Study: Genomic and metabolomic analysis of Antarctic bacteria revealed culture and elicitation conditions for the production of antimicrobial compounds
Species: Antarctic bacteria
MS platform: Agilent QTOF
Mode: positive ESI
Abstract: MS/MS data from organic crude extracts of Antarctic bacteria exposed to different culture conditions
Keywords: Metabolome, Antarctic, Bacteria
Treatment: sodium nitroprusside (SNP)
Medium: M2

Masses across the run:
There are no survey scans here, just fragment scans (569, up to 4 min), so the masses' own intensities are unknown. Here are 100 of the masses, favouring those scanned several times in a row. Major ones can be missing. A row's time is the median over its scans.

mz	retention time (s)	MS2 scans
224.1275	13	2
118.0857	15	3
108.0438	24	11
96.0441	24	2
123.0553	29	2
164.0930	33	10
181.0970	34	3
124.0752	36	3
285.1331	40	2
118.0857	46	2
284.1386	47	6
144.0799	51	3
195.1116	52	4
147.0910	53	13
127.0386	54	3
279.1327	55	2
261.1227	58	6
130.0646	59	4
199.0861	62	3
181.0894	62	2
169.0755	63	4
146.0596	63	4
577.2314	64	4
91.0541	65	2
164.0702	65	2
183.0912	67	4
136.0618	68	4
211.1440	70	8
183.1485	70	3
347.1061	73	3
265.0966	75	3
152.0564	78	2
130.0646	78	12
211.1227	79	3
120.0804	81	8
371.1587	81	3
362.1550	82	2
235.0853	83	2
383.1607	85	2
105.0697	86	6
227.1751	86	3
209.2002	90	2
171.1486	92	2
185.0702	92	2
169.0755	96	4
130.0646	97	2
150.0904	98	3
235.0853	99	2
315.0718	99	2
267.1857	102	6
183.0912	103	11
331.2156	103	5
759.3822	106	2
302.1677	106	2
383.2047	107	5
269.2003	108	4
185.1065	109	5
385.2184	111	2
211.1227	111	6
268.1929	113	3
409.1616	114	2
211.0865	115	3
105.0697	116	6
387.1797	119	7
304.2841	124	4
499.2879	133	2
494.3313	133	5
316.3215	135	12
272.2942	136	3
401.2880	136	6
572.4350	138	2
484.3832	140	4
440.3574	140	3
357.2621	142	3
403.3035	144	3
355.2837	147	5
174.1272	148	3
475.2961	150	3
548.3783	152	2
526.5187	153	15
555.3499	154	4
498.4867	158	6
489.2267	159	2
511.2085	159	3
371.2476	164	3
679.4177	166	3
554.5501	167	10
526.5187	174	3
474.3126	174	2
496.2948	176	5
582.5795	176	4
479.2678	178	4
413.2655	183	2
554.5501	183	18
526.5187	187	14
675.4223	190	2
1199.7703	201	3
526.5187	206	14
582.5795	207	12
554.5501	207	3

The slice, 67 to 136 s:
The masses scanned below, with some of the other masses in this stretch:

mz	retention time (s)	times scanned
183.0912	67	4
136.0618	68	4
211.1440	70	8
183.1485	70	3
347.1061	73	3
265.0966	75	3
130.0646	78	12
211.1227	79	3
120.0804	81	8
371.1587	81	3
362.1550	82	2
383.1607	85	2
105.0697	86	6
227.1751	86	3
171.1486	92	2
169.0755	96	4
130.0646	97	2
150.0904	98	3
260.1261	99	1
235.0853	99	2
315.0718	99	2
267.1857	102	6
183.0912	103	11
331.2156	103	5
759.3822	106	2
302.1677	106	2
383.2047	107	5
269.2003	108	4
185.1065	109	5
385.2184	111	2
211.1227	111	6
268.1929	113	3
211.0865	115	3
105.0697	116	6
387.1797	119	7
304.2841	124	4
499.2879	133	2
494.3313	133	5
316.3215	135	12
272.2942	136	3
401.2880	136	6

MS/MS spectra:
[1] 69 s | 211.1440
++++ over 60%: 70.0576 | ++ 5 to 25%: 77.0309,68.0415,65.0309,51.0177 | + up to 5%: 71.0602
Tentative composition C11H19N2O2+. This scan alone may not settle the call. Some main peaks are unassigned, so the spectrum may be mixed.

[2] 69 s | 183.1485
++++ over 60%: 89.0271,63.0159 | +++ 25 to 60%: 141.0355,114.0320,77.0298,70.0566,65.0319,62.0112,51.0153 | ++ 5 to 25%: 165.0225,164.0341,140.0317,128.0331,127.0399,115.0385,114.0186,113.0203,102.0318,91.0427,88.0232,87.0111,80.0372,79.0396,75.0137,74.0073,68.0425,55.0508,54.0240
Tentative composition C10H19N2O+. This scan alone may not settle the call. Some main peaks are unassigned, so the spectrum may be mixed.

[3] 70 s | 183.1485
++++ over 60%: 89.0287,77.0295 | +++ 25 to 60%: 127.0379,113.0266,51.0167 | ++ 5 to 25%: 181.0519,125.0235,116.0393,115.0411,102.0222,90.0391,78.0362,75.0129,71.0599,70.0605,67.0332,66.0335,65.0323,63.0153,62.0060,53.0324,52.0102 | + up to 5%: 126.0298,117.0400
Tentative composition C10H19N2O+. This scan alone may not settle the call. Some main peaks are unassigned, so the spectrum may be mixed.

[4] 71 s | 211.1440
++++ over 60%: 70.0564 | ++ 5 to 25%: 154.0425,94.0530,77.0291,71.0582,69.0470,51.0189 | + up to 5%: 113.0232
Tentative composition C11H19N2O2+. This scan alone may not settle the call. Some main peaks are unassigned, so the spectrum may be mixed.

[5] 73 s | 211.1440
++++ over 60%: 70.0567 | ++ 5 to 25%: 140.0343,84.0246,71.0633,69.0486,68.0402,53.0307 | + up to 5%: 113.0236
Tentative composition C11H19N2O2+. This scan alone may not settle the call. Some main peaks are unassigned, so the spectrum may be mixed.

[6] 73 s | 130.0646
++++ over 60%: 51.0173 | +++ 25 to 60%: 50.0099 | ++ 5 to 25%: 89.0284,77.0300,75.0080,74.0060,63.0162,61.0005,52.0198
Tentative composition C9H8N+. Some main peaks are unassigned, so the spectrum may be mixed.

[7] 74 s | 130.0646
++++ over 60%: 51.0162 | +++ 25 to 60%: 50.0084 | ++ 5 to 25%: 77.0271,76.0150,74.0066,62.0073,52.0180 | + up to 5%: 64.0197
Tentative composition C9H8N+. Some main peaks are unassigned, so the spectrum may be mixed.

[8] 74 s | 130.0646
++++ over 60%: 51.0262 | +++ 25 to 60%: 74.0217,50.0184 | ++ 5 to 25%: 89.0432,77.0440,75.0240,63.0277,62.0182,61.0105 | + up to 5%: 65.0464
Ion formula C9H8N+; adduct and structure open. Some main peaks are unassigned, so the spectrum may be mixed.

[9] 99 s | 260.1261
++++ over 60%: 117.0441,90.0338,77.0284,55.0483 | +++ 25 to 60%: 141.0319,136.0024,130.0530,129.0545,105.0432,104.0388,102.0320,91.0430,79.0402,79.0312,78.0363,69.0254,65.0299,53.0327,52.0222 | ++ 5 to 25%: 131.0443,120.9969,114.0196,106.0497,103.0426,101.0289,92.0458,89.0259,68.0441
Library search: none. Formula: undetermined. Small ions: 114.0196 C4H4NO3+, 106.0497 C3H8NO3+, 90.0338 C6H4N+.

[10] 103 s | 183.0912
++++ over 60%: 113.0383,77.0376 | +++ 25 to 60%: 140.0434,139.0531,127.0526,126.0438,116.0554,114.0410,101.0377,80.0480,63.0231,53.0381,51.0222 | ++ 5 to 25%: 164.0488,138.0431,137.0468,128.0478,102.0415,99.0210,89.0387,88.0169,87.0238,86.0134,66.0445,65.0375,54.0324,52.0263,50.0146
Ion C12H11N2+, likely [M+H]+ of C12H10N2; structure open. Estimated probability 0.95.
Chance of each structure for C12H10N2 [M+H]+:
  5,10-dihydrophenazine, c1ccc2c(c1)Nc1ccccc1N2 7%
  9H-carbazol-3-amine, Nc1ccc2[nH]c3ccccc3c2c1 5%
  other 88%
Fragment ions:
  m/z 139.0531 C11H7+
  m/z 128.0478 C9H6N+
  m/z 127.0526 C10H7+
  m/z 113.0383 C9H5+
  m/z 101.0377 C8H5+
  m/z 89.0387 C7H5+
  m/z 80.0480 C5H6N+
  m/z 77.0376 C6H5+
  m/z 65.0375 C5H5+
  m/z 63.0231 C5H3+
  m/z 54.0324 C3H4N+
  m/z 53.0381 C4H5+
  m/z 51.0222 C4H3+

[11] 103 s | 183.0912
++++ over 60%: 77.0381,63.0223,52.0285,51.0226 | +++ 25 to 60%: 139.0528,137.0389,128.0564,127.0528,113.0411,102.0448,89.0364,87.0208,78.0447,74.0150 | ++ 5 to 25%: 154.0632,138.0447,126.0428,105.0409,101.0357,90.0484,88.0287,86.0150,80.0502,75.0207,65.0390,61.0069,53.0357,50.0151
Ion C12H11N2+, likely [M+H]+ of C12H10N2; structure open. Estimated probability 0.96.
Chance of each structure for C12H10N2 [M+H]+:
  5,10-dihydrophenazine, c1ccc2c(c1)Nc1ccccc1N2 7%
  9H-carbazol-3-amine, Nc1ccc2[nH]c3ccccc3c2c1 5%
  other 88%
Fragment ions:
  m/z 154.0632 C11H8N+
  m/z 139.0528 C11H7+
  m/z 127.0528 C10H7+
  m/z 77.0381 C6H5+
  m/z 65.0390 C5H5+
  m/z 63.0223 C5H3+
  m/z 51.0226 C4H3+

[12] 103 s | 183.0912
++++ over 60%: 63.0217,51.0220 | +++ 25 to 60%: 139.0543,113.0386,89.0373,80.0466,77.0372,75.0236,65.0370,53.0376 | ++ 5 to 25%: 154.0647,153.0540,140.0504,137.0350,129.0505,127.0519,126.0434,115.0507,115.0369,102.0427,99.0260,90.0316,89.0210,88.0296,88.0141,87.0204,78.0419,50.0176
Ion C12H11N2+, likely [M+H]+ of C12H10N2; structure open. Estimated probability 0.95.
Chance of each structure for C12H10N2 [M+H]+:
  5,10-dihydrophenazine, c1ccc2c(c1)Nc1ccccc1N2 20%
  9H-carbazol-3-amine, Nc1ccc2[nH]c3ccccc3c2c1 5%
  other 75%
Fragment ions:
  m/z 154.0647 C11H8N+
  m/z 140.0504 C10H6N+
  m/z 139.0543 C11H7+
  m/z 113.0386 C9H5+
  m/z 89.0373 C7H5+
  m/z 77.0372 C6H5+
  m/z 65.0370 C5H5+
  m/z 63.0217 C5H3+
  m/z 53.0376 C4H5+
  m/z 51.0220 C4H3+

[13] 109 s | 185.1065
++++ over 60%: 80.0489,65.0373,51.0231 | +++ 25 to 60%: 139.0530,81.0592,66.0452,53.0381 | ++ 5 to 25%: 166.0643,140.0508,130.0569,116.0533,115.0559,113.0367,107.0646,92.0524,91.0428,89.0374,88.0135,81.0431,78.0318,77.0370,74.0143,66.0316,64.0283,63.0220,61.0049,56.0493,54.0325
Ion C12H13N2+, likely [M+H]+ of C12H12N2; structure open. Estimated probability 0.95.
Fragment ions:
  m/z 139.0530 C11H7+
  m/z 113.0367 C9H5+
  m/z 89.0374 C7H5+
  m/z 81.0431 C4H5N2+
  m/z 80.0489 C5H6N+
  m/z 77.0370 C6H5+
  m/z 65.0373 C5H5+
  m/z 63.0220 C5H3+
  m/z 56.0493 C3H6N+
  m/z 54.0325 C3H4N+
  m/z 53.0381 C4H5+
  m/z 51.0231 C4H3+

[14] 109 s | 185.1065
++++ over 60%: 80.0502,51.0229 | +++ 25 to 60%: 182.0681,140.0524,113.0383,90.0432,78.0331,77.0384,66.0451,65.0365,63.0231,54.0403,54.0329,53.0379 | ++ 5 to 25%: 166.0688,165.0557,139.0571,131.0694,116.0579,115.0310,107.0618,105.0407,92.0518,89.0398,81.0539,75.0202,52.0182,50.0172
Ion C12H13N2+, likely [M+H]+ of C12H12N2; structure open. Estimated probability 0.97.
Fragment ions:
  m/z 113.0383 C9H5+
  m/z 89.0398 C7H5+
  m/z 80.0502 C5H6N+
  m/z 78.0331 C5H4N+
  m/z 77.0384 C6H5+
  m/z 63.0231 C5H3+
  m/z 54.0329 C3H4N+
  m/z 53.0379 C4H5+
  m/z 52.0182 C3H2N+
  m/z 51.0229 C4H3+

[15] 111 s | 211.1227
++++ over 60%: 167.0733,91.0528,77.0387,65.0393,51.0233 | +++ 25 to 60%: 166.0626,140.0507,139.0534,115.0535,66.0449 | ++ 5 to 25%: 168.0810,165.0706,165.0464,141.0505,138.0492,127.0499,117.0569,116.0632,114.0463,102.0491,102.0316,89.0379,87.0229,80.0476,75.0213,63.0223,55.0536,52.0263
Ion C14H15N2+, likely [M+H]+ of C14H14N2; structure open. Estimated probability 0.88.
Chance of each structure for C14H14N2 [M+H]+:
  N,N-diphenylaziridin-1-amine, c1ccc(N(c2ccccc2)N2CC2)cc1 7%
  2-ethenyl-1,1-diphenylhydrazine, C=CNN(c1ccccc1)c1ccccc1 5%
  other 88%
Fragment ions:
  m/z 168.0810 C12H10N+
  m/z 165.0706 C13H9+
  m/z 139.0534 C11H7+
  m/z 115.0535 C9H7+
  m/z 91.0528 C7H7+
  m/z 89.0379 C7H5+
  m/z 80.0476 C5H6N+
  m/z 77.0387 C6H5+
  m/z 65.0393 C5H5+
  m/z 63.0223 C5H3+
  m/z 55.0536 C4H7+
  m/z 51.0233 C4H3+

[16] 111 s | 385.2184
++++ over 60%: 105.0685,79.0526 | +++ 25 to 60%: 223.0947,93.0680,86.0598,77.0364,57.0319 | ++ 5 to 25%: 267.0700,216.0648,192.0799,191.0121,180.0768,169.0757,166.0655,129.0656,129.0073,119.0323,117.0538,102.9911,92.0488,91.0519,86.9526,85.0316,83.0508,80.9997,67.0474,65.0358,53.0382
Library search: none. Formula: undetermined. Small ions: 117.0538 C5H9O3+, 86.0598 C4H8NO+, 57.0319 C3H5O+.

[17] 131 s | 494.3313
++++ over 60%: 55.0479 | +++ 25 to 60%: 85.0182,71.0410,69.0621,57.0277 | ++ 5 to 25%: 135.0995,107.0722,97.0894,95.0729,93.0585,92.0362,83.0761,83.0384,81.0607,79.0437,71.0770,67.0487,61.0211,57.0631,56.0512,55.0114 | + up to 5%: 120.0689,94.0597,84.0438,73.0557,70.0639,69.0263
Ion formula C24H48NO9+; adduct and structure open. This scan alone may not settle the call. Some main peaks are unassigned, so the spectrum may be mixed.

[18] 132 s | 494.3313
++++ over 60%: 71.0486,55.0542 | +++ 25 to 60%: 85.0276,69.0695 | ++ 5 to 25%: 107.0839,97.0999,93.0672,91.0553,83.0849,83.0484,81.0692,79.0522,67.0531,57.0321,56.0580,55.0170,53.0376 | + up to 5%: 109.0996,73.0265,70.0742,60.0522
Ion C24H48NO9+, likely [M+NH4]+ of C24H44O9; structure open. Estimated probability 0.98.
Fragment ions:
  m/z 109.0996 C8H13+
  m/z 107.0839 C8H11+
  m/z 97.0999 C7H13+
  m/z 91.0553 C7H7+
  m/z 85.0276 C4H5O2+
  m/z 83.0849 C6H11+
  m/z 83.0484 C5H7O+
  m/z 81.0692 C6H9+
  m/z 71.0486 C4H7O+
  m/z 69.0695 C5H9+
  m/z 67.0531 C5H7+
  m/z 57.0321 C3H5O+
  m/z 55.0542 C4H7+
  m/z 55.0170 C3H3O+
  m/z 53.0376 C4H5+

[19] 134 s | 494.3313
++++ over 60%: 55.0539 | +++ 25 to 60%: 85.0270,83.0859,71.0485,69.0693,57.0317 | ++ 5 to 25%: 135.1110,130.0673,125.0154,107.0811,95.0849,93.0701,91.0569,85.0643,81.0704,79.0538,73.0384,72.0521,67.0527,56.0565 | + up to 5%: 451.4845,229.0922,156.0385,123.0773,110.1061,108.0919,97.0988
Ion C24H48NO9+, likely [M+NH4]+ of C24H44O9; structure open. Estimated probability 0.95.
Fragment ions:
  m/z 229.0922 C7H17O8+
  m/z 95.0849 C7H11+
  m/z 93.0701 C7H9+
  m/z 85.0643 C5H9O+
  m/z 85.0270 C4H5O2+
  m/z 83.0859 C6H11+
  m/z 81.0704 C6H9+
  m/z 79.0538 C6H7+
  m/z 71.0485 C4H7O+
  m/z 69.0693 C5H9+
  m/z 67.0527 C5H7+
  m/z 57.0317 C3H5O+
  m/z 55.0539 C4H7+

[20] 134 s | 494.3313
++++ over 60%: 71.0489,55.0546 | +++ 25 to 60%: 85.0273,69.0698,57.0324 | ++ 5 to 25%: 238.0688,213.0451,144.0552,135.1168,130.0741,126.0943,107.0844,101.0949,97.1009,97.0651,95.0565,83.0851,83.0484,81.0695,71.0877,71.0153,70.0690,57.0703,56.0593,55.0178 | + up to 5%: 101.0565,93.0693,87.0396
Ion C24H48NO9+, likely [M+NH4]+ of C24H44O9; structure open. Estimated probability 0.95.
Fragment ions:
  m/z 238.0688 C11H12NO5+
  m/z 135.1168 C10H15+
  m/z 107.0844 C8H11+
  m/z 101.0949 C6H13O+
  m/z 97.1009 C7H13+
  m/z 97.0651 C6H9O+
  m/z 93.0693 C7H9+
  m/z 85.0273 C4H5O2+
  m/z 83.0851 C6H11+
  m/z 83.0484 C5H7O+
  m/z 81.0695 C6H9+
  m/z 71.0489 C4H7O+
  m/z 69.0698 C5H9+
  m/z 57.0703 C4H9+
  m/z 57.0324 C3H5O+
  m/z 55.0546 C4H7+
  m/z 55.0178 C3H3O+

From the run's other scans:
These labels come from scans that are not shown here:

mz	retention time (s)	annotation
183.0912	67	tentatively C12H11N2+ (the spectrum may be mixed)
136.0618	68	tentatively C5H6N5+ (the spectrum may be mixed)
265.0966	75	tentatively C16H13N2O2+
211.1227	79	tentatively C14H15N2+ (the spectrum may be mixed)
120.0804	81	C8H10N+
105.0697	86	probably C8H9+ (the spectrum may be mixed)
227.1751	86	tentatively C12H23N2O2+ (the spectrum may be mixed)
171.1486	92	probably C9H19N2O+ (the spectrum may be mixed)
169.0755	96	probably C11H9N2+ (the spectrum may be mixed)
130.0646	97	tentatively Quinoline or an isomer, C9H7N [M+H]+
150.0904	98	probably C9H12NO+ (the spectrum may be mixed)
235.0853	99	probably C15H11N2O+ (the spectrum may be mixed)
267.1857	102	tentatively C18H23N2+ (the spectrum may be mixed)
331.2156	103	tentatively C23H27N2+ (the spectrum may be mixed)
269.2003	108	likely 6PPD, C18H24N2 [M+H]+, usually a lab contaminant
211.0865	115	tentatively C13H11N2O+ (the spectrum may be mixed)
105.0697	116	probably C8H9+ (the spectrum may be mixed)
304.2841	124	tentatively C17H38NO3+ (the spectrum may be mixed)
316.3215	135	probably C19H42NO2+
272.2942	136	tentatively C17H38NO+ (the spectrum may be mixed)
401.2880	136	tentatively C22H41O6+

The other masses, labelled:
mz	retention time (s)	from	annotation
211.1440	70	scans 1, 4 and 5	tentatively C11H19N2O2+ (the spectrum may be mixed)
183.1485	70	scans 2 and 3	tentatively C10H19N2O+ (the spectrum may be mixed)
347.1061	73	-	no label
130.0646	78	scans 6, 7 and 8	tentatively C9H8N+ (the spectrum may be mixed)
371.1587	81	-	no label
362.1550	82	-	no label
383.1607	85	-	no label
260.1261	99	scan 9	no label
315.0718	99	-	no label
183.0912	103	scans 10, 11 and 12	probably C12H10N2 [M+H]+
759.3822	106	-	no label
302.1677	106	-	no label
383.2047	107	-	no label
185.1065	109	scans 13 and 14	probably C12H12N2 [M+H]+
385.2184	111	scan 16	no label
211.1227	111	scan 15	probably C14H14N2 [M+H]+
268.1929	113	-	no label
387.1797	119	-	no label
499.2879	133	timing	probably [M+Na]+ of the molecule that gives 494.3313 (C24H44O9)
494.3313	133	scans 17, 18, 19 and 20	probably C24H44O9 [M+NH4]+

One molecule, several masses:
- At 133 s, 2 masses probably come from one molecule, C24H44O9: 494.3313 [M+NH4]+ and 499.2879 [M+Na]+.